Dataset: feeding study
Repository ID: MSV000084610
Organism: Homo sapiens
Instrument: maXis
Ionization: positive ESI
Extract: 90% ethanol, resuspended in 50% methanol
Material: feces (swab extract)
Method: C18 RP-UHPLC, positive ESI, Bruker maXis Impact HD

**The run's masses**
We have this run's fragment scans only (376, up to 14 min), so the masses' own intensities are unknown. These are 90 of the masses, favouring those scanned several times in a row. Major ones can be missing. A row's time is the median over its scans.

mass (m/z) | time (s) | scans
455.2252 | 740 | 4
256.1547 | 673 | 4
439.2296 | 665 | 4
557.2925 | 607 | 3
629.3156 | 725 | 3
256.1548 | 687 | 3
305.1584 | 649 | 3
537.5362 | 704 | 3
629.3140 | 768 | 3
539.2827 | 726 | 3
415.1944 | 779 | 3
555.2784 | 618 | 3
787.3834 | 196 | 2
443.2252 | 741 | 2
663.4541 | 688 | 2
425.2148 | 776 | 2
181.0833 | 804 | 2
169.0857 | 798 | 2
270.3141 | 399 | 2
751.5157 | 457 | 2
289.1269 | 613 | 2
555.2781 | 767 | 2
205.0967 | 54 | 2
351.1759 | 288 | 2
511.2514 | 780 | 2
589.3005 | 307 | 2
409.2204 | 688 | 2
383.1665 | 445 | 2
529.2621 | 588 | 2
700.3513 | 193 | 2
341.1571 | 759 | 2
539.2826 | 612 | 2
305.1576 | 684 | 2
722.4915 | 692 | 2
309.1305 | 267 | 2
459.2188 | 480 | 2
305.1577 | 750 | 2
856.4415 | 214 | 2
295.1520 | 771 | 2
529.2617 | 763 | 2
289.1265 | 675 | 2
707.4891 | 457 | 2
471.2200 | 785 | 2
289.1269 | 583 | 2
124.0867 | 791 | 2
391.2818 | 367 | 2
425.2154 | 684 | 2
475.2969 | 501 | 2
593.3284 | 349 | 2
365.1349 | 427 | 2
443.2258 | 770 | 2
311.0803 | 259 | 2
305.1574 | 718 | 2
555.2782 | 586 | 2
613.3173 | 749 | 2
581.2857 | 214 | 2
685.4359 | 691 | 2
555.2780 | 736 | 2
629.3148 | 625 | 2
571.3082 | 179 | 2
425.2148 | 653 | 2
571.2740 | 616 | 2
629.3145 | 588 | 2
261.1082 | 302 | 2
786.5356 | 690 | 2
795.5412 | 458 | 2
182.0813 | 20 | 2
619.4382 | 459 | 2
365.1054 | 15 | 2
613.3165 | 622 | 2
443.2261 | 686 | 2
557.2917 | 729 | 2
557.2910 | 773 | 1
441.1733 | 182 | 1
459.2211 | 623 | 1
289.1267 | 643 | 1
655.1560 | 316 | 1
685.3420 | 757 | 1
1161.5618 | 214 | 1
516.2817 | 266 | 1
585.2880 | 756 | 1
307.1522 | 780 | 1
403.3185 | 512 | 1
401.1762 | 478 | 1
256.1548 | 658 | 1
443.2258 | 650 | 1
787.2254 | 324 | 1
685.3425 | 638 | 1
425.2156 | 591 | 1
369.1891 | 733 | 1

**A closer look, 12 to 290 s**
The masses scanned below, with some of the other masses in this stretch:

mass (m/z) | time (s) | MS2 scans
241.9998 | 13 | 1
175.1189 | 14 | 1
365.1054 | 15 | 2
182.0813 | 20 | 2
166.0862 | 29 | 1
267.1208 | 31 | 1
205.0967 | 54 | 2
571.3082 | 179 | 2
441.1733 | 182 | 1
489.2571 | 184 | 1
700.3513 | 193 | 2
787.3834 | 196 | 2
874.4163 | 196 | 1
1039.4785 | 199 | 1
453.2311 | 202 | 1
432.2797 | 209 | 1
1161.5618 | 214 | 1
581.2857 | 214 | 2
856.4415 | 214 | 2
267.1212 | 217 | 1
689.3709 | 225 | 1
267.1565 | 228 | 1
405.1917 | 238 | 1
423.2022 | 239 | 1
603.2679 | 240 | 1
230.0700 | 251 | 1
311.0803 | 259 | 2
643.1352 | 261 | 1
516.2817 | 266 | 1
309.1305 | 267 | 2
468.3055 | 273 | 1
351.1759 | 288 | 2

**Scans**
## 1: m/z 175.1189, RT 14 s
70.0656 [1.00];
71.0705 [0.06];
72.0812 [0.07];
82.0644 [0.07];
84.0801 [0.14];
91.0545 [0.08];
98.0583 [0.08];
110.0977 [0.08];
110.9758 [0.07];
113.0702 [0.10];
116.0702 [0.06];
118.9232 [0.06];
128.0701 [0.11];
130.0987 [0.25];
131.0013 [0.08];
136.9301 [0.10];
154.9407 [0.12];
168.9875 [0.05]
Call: [M+H]+ of C6H14N4O2, probably Arginine, NC(N)=NCCCC(N)C(=O)O.
Annotated peaks: 70.0656 C4H8N+; 72.0812 C4H10N+; 82.0644 C5H8N+ (CH7N3O2 lost); 84.0801 C5H10N+ (CH5N3O2 lost); 113.0702 C5H9N2O+ (CH6N2O lost); 116.0702 C5H10NO2+ (*CCCC(N)C(=O)O)
Ranked candidates for C6H14N4O2 [M+H]+: 0.72 Arginine, NC(N)=NCCCC(N)C(=O)O; 0.28 other

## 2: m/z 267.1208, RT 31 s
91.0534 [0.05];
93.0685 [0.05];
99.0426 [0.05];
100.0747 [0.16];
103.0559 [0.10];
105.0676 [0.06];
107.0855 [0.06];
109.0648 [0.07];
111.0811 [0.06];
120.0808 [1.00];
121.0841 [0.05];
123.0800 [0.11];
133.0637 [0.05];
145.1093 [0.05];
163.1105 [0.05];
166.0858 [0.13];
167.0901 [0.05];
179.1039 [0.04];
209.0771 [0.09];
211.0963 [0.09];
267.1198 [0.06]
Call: By mass alone: 120.0808 C8H10N+, 107.0855 C8H11+. Commonly read as 120.0808 (phenylalanine immonium), though other structures fit.

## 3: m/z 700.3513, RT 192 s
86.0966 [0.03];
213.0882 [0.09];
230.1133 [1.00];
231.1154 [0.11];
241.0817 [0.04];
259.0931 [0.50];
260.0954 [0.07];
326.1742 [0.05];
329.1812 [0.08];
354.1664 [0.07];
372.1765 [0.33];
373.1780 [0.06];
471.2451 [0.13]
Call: Tentatively CCC(C)C(NC(=O)C(CCC(=O)O)NC(=O)C(N)CCC(=O)O)C(=O)NC(C(=O)N1CCCC1C(=O)NC(CC(N)=O)C(=O)O)C(C)C or a related isomer (C30H49N7O12, [M+H]+).
Ranked candidates for C30H49N7O12 [M+H]+: 0.33 CCC(C)C(NC(=O)C(CCC(=O)O)NC(=O)C(N)CCC(=O)O)C(=O)NC(C(=O)N1CCCC1C(=O)NC(CC(N)=O)C(=O)O)C(C)C; 0.67 other

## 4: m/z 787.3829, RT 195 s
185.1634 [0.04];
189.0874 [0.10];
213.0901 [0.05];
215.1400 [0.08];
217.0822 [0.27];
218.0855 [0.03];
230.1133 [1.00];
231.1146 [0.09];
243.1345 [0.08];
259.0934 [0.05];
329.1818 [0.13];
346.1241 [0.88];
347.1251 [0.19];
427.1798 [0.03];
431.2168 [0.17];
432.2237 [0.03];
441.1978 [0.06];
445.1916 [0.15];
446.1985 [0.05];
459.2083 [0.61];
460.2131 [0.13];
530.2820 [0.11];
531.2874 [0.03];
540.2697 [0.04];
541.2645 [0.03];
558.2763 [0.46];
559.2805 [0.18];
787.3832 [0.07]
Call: Likely formula C33H54N8O14 ([M+H]+, ion C33H55N8O14+).
Annotated peaks: 185.1634 C10H21N2O+; 213.0901 C14H13O2+; 787.3832 C33H55N8O14+ (precursor)

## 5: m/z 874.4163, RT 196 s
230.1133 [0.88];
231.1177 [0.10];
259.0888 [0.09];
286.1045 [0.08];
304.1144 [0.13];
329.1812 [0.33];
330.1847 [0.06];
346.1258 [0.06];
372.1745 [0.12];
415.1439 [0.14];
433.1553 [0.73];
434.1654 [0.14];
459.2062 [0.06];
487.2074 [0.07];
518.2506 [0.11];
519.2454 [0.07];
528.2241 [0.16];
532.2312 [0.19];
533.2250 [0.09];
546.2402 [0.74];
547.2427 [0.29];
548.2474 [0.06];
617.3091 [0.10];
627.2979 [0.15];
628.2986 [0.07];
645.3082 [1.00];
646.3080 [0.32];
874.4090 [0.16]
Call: Best ion formula, uncertain: C36H60N9O16+.

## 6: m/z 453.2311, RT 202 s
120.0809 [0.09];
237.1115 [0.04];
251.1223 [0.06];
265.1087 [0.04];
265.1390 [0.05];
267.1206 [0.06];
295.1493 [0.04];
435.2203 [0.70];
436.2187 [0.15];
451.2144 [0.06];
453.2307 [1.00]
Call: Ranked ion formulas (unconfirmed): C25H30FN4O3+, score 0.14. Precursor loses H2O to 435.2203. By mass alone: 120.0809 C8H10N+.

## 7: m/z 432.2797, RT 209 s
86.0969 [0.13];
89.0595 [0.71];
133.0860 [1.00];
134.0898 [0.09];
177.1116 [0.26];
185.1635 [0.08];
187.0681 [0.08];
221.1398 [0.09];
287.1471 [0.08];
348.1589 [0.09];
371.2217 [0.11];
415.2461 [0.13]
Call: [M+NH4]+ of C18H38O10, probably Nonaethylene glycol, OCCOCCOCCOCCOCCOCCOCCOCCOCCO.
Annotated peaks: 89.0595 C4H9O2+ (*CCOCCO); 133.0860 C6H13O3+ (*CCOCCOCCO); 177.1116 C8H17O4+ (*CCOCCOCCOCCO)
Ranked candidates for C18H38O10 [M+NH4]+: 0.85 Nonaethylene glycol, OCCOCCOCCOCCOCCOCCOCCOCCOCCO; 0.15 other

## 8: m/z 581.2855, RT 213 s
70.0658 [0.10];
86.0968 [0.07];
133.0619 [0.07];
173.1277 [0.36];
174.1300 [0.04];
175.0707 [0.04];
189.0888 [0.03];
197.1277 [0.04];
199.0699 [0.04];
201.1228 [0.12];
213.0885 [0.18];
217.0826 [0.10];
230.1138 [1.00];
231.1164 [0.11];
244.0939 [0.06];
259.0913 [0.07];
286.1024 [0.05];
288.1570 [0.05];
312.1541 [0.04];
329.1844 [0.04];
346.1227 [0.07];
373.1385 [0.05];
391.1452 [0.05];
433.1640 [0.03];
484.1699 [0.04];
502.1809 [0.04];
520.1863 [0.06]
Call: By mass alone: 86.0968 C5H12N+, 70.0658 C4H8N+.

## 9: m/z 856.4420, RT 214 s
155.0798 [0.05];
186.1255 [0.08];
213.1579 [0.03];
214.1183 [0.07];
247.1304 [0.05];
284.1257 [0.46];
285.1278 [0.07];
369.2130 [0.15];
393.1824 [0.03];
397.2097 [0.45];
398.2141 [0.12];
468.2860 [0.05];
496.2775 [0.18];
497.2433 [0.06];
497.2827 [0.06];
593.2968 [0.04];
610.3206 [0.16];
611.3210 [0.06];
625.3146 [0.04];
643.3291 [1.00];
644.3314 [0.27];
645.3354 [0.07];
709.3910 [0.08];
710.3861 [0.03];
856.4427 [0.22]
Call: Likely formula C37H61N9O14 ([M+H]+, ion C37H62N9O14+).
Annotated peaks: 186.1255 C13H16N+; 214.1183 C9H16N3O3+; 856.4427 C37H62N9O14+ (precursor)
Ranked candidates for C37H61N9O14 [M+H]+: 0.07 CCC(C)C(NC(=O)C(CCC(=O)O)NC(=O)CNC(=O)C1CCCN1C(=O)C(NC(=O)C(N)CC(N)=O)C(C)C)C(=O)NC(C(=O)NC(CCC(=O)O)C(=O)O)C(C)C (in silico); 0.04 CC(C)CC(NC(=O)C(CCC(=O)O)NC(=O)CNC(=O)C1CCCN1C(=O)C(NC(=O)C(N)CC(N)=O)C(C)C)C(=O)NC(C(=O)NC(CCC(=O)O)C(=O)O)C(C)C (in silico); 0.89 other

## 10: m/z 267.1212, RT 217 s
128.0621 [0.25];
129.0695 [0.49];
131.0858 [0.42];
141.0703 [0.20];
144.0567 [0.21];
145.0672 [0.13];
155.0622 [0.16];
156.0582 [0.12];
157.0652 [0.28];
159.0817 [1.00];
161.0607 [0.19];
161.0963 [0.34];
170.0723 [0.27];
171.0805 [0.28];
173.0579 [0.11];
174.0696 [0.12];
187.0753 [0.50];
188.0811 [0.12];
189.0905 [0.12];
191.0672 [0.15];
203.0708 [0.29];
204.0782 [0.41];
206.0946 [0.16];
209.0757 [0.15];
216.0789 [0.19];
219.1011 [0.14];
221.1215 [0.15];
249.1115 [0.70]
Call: Likely formula C14H18O5 ([M+H]+, ion C14H19O5+).
Annotated peaks: 129.0695 C10H9+; 131.0858 C10H11+; 141.0703 C11H9+; 157.0652 C11H9O+; 161.0607 C10H9O2+; 161.0963 C11H13O+; 171.0805 C12H11O+; 173.0579 C11H9O2+; 187.0753 C12H11O2+; 189.0905 C12H13O2+ (C2H6O3 lost); 203.0708 C12H11O3+; 219.1011 C13H15O3+ (CH4O2 lost); 249.1115 C14H17O4+ (H2O lost)

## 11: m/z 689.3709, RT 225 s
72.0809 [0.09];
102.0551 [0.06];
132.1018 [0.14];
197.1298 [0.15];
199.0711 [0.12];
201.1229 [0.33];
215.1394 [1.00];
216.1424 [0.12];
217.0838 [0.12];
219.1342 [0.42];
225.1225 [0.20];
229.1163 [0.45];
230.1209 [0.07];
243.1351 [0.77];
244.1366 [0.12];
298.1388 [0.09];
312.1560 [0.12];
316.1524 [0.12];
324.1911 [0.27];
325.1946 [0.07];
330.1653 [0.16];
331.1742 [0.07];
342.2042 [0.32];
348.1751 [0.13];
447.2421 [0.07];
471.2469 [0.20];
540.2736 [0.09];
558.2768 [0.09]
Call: By mass alone: 102.0551 C4H8NO2+, 72.0809 C4H10N+.

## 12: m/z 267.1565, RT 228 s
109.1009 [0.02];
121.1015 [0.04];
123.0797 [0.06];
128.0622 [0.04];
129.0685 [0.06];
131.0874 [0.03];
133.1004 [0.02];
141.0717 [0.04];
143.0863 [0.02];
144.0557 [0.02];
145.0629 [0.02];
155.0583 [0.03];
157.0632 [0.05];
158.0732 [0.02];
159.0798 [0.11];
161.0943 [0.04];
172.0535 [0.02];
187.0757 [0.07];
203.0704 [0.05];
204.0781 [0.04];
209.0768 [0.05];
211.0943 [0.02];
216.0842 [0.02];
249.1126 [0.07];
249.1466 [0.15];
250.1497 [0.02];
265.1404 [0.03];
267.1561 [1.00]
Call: Best ion formula, uncertain: C15H23O4+. This scan alone may not settle the call.

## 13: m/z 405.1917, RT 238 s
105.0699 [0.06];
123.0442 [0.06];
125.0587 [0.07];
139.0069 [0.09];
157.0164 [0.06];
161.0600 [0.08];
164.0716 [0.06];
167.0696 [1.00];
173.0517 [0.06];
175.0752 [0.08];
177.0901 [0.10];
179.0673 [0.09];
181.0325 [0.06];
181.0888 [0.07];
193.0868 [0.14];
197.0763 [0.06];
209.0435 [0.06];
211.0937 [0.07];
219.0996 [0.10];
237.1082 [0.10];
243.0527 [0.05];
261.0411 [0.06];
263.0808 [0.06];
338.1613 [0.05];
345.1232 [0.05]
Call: Likely formula C22H28O7 ([M+H]+, ion C22H29O7+).
Annotated peaks: 105.0699 C8H9+; 125.0587 C7H9O2+; 161.0600 C10H9O2+; 167.0696 C9H11O3+; 175.0752 C11H11O2+; 181.0325 C5H9O7+; 209.0435 C10H9O5+; 211.0937 C11H15O4+; 219.0996 C13H15O3+
Ranked candidates for C22H28O7 [M+H]+: 0.16 COc1cc(CCC(=O)CC(O)CCc2cc(OC)c(O)c(OC)c2)ccc1O; 0.84 other

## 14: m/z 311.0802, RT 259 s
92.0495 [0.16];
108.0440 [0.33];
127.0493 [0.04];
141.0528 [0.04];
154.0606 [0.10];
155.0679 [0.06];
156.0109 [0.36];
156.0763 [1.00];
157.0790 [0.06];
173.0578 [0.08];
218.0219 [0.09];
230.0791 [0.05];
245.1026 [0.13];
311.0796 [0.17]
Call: [M+H]+ of C12H14N4O4S, probably Sulfadimethoxine, COc1cc(NS(=O)(=O)c2ccc(N)cc2)nc(OC)n1.
Annotated peaks: 92.0495 C6H6N+ (*c1ccc(N)cc1); 108.0440 C6H6NO+; 154.0606 C6H8N3O2+ (*Nc1cc(OC)nc(OC)n1); 156.0109 C6H6NO2S+ (*S(=O)(=O)c1ccc(N)cc1); 156.0763 C6H10N3O2+ (*Nc1cc(OC)nc(OC)n1); 218.0219 C6H8N3O4S+ (*S(=O)(=O)Nc1cc(OC)nc(OC)n1); 245.1026 C12H13N4O2+ (H2O2S lost); 311.0796 C12H15N4O4S+ (precursor)
Ranked candidates for C12H14N4O4S [M+H]+: 0.79 Sulfadimethoxine, COc1cc(NS(=O)(=O)c2ccc(N)cc2)nc(OC)n1; 0.09 sulphamoprine, COc1cc(OC)nc(NS(=O)(=O)c2ccc(N)cc2)n1; 0.05 Sulfadoxine, COc1ncnc(NS(=O)(=O)c2ccc(N)cc2)c1OC; 0.07 other

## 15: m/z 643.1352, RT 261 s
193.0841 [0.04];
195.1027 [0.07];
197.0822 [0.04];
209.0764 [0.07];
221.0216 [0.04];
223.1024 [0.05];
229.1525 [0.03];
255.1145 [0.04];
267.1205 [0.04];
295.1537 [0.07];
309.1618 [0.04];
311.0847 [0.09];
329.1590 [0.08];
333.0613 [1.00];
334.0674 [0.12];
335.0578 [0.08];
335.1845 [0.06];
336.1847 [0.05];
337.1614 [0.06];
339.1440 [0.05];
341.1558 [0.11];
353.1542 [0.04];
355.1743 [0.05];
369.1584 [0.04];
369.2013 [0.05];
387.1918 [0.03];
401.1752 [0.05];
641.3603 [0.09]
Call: Appears at about the same time as scan 14, and the two masses fit one molecule, C12H14N4O4S, as [M+H]+ there and [2M+Na]+ here. That would make the ion C24H28N8NaO8S2+.

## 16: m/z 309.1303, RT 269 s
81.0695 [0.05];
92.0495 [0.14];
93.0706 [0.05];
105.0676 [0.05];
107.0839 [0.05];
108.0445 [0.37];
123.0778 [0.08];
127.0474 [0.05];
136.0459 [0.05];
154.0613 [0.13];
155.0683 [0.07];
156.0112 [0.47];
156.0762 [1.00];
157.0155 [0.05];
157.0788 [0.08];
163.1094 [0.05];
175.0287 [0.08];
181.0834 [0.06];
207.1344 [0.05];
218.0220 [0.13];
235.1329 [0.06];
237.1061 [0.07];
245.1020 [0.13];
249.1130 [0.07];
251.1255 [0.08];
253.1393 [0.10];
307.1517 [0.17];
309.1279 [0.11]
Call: Ranked ion formulas (unconfirmed): C12H25N2O3S2+, score 0.09. By mass alone: 92.0495 C6H6N+.

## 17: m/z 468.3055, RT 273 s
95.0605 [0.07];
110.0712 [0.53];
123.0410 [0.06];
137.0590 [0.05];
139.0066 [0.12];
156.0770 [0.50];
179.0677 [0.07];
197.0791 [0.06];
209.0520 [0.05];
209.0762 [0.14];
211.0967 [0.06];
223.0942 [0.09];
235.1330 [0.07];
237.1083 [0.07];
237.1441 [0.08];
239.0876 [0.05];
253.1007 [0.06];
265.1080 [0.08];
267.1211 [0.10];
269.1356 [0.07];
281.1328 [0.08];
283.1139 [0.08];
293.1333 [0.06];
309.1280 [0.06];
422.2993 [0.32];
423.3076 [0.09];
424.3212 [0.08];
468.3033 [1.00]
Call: Likely formula C24H41N3O6 ([M+H]+, ion C24H42N3O6+). This scan alone may not settle the call.
Annotated peaks: 95.0605 C5H7N2+; 110.0712 C5H8N3+; 156.0770 C6H10N3O2+; 211.0967 C11H15O4+; 235.1330 C14H19O3+; 237.1441 C9H21N2O5+; 253.1007 C20H13+; 265.1080 C14H17O5+; 269.1356 C14H21O5+; 283.1139 C14H19O6+; 422.2993 C23H40N3O4+ (CH2O2 lost); 468.3033 C24H42N3O6+ (precursor)

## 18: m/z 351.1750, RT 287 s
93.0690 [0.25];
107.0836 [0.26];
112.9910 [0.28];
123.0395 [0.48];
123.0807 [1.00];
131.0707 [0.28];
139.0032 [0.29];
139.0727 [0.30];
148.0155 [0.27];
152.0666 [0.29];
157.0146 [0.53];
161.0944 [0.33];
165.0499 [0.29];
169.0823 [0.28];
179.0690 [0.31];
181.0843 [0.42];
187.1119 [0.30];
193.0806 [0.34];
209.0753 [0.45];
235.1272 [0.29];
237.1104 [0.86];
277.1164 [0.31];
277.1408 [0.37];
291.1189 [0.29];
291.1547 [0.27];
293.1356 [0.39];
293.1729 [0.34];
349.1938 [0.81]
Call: Best ion formula, uncertain: C17H28NaO6+. This spectrum alone may not be enough to confirm it.
Annotated peaks: 93.0690 C7H9+; 131.0707 C6H11O3+; 139.0727 C6H12NaO2+; 165.0499 C7H10NaO3+; 169.0823 C7H14NaO3+; 187.1119 C13H15O+; 235.1272 C12H20NaO3+; 291.1189 C14H20NaO5+ (C3H8O lost); 291.1547 C15H24NaO4+ (C2H4O2 lost)

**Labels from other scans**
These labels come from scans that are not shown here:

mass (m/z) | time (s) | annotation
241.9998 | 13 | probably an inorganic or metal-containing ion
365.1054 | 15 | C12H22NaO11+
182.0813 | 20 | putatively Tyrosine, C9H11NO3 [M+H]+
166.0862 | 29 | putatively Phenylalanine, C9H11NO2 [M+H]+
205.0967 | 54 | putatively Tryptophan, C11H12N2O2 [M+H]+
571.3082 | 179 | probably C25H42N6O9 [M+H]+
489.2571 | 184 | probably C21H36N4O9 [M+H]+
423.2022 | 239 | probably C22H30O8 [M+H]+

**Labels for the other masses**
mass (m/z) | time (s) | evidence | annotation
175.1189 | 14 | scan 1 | likely Arginine, C6H14N4O2 [M+H]+
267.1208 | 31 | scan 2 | no label
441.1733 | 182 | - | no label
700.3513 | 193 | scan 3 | tentatively CCC(C)C(NC(=O)C(CCC(=O)O)NC(=O)C(N)CCC(=O)O)C(=O)NC(C(=O)N1CCCC1C(=O)NC(CC(N)=O)C(=O)O)C(C)C or an isomer, C30H49N7O12 [M+H]+
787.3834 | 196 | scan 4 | probably C33H54N8O14 [M+H]+
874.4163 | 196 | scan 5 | tentatively C36H60N9O16+
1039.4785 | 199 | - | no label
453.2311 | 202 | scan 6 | no label
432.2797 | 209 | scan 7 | likely Nonaethylene glycol, C18H38O10 [M+NH4]+, usually a lab contaminant
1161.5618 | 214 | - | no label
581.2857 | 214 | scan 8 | no label
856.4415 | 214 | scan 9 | probably C37H61N9O14 [M+H]+
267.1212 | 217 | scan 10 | probably C14H18O5 [M+H]+
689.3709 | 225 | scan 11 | no label
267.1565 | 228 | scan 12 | tentatively C15H23O4+
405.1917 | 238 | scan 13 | probably C22H28O7 [M+H]+
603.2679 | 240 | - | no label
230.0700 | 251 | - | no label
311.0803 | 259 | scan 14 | likely Sulfadimethoxine, C12H14N4O4S [M+H]+, often an added standard
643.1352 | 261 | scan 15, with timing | probably [2M+Na]+ of the molecule that gives 311.0803 (likely Sulfadimethoxine), often an added standard
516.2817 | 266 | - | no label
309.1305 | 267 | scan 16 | no label
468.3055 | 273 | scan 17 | probably C24H41N3O6 [M+H]+
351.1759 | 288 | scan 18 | tentatively C17H28NaO6+

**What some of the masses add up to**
- At 259 s, 2 masses probably come from one molecule, likely Sulfadimethoxine (C12H14N4O4S), often an added standard: 311.0803 [M+H]+ and 643.1352 [2M+Na]+.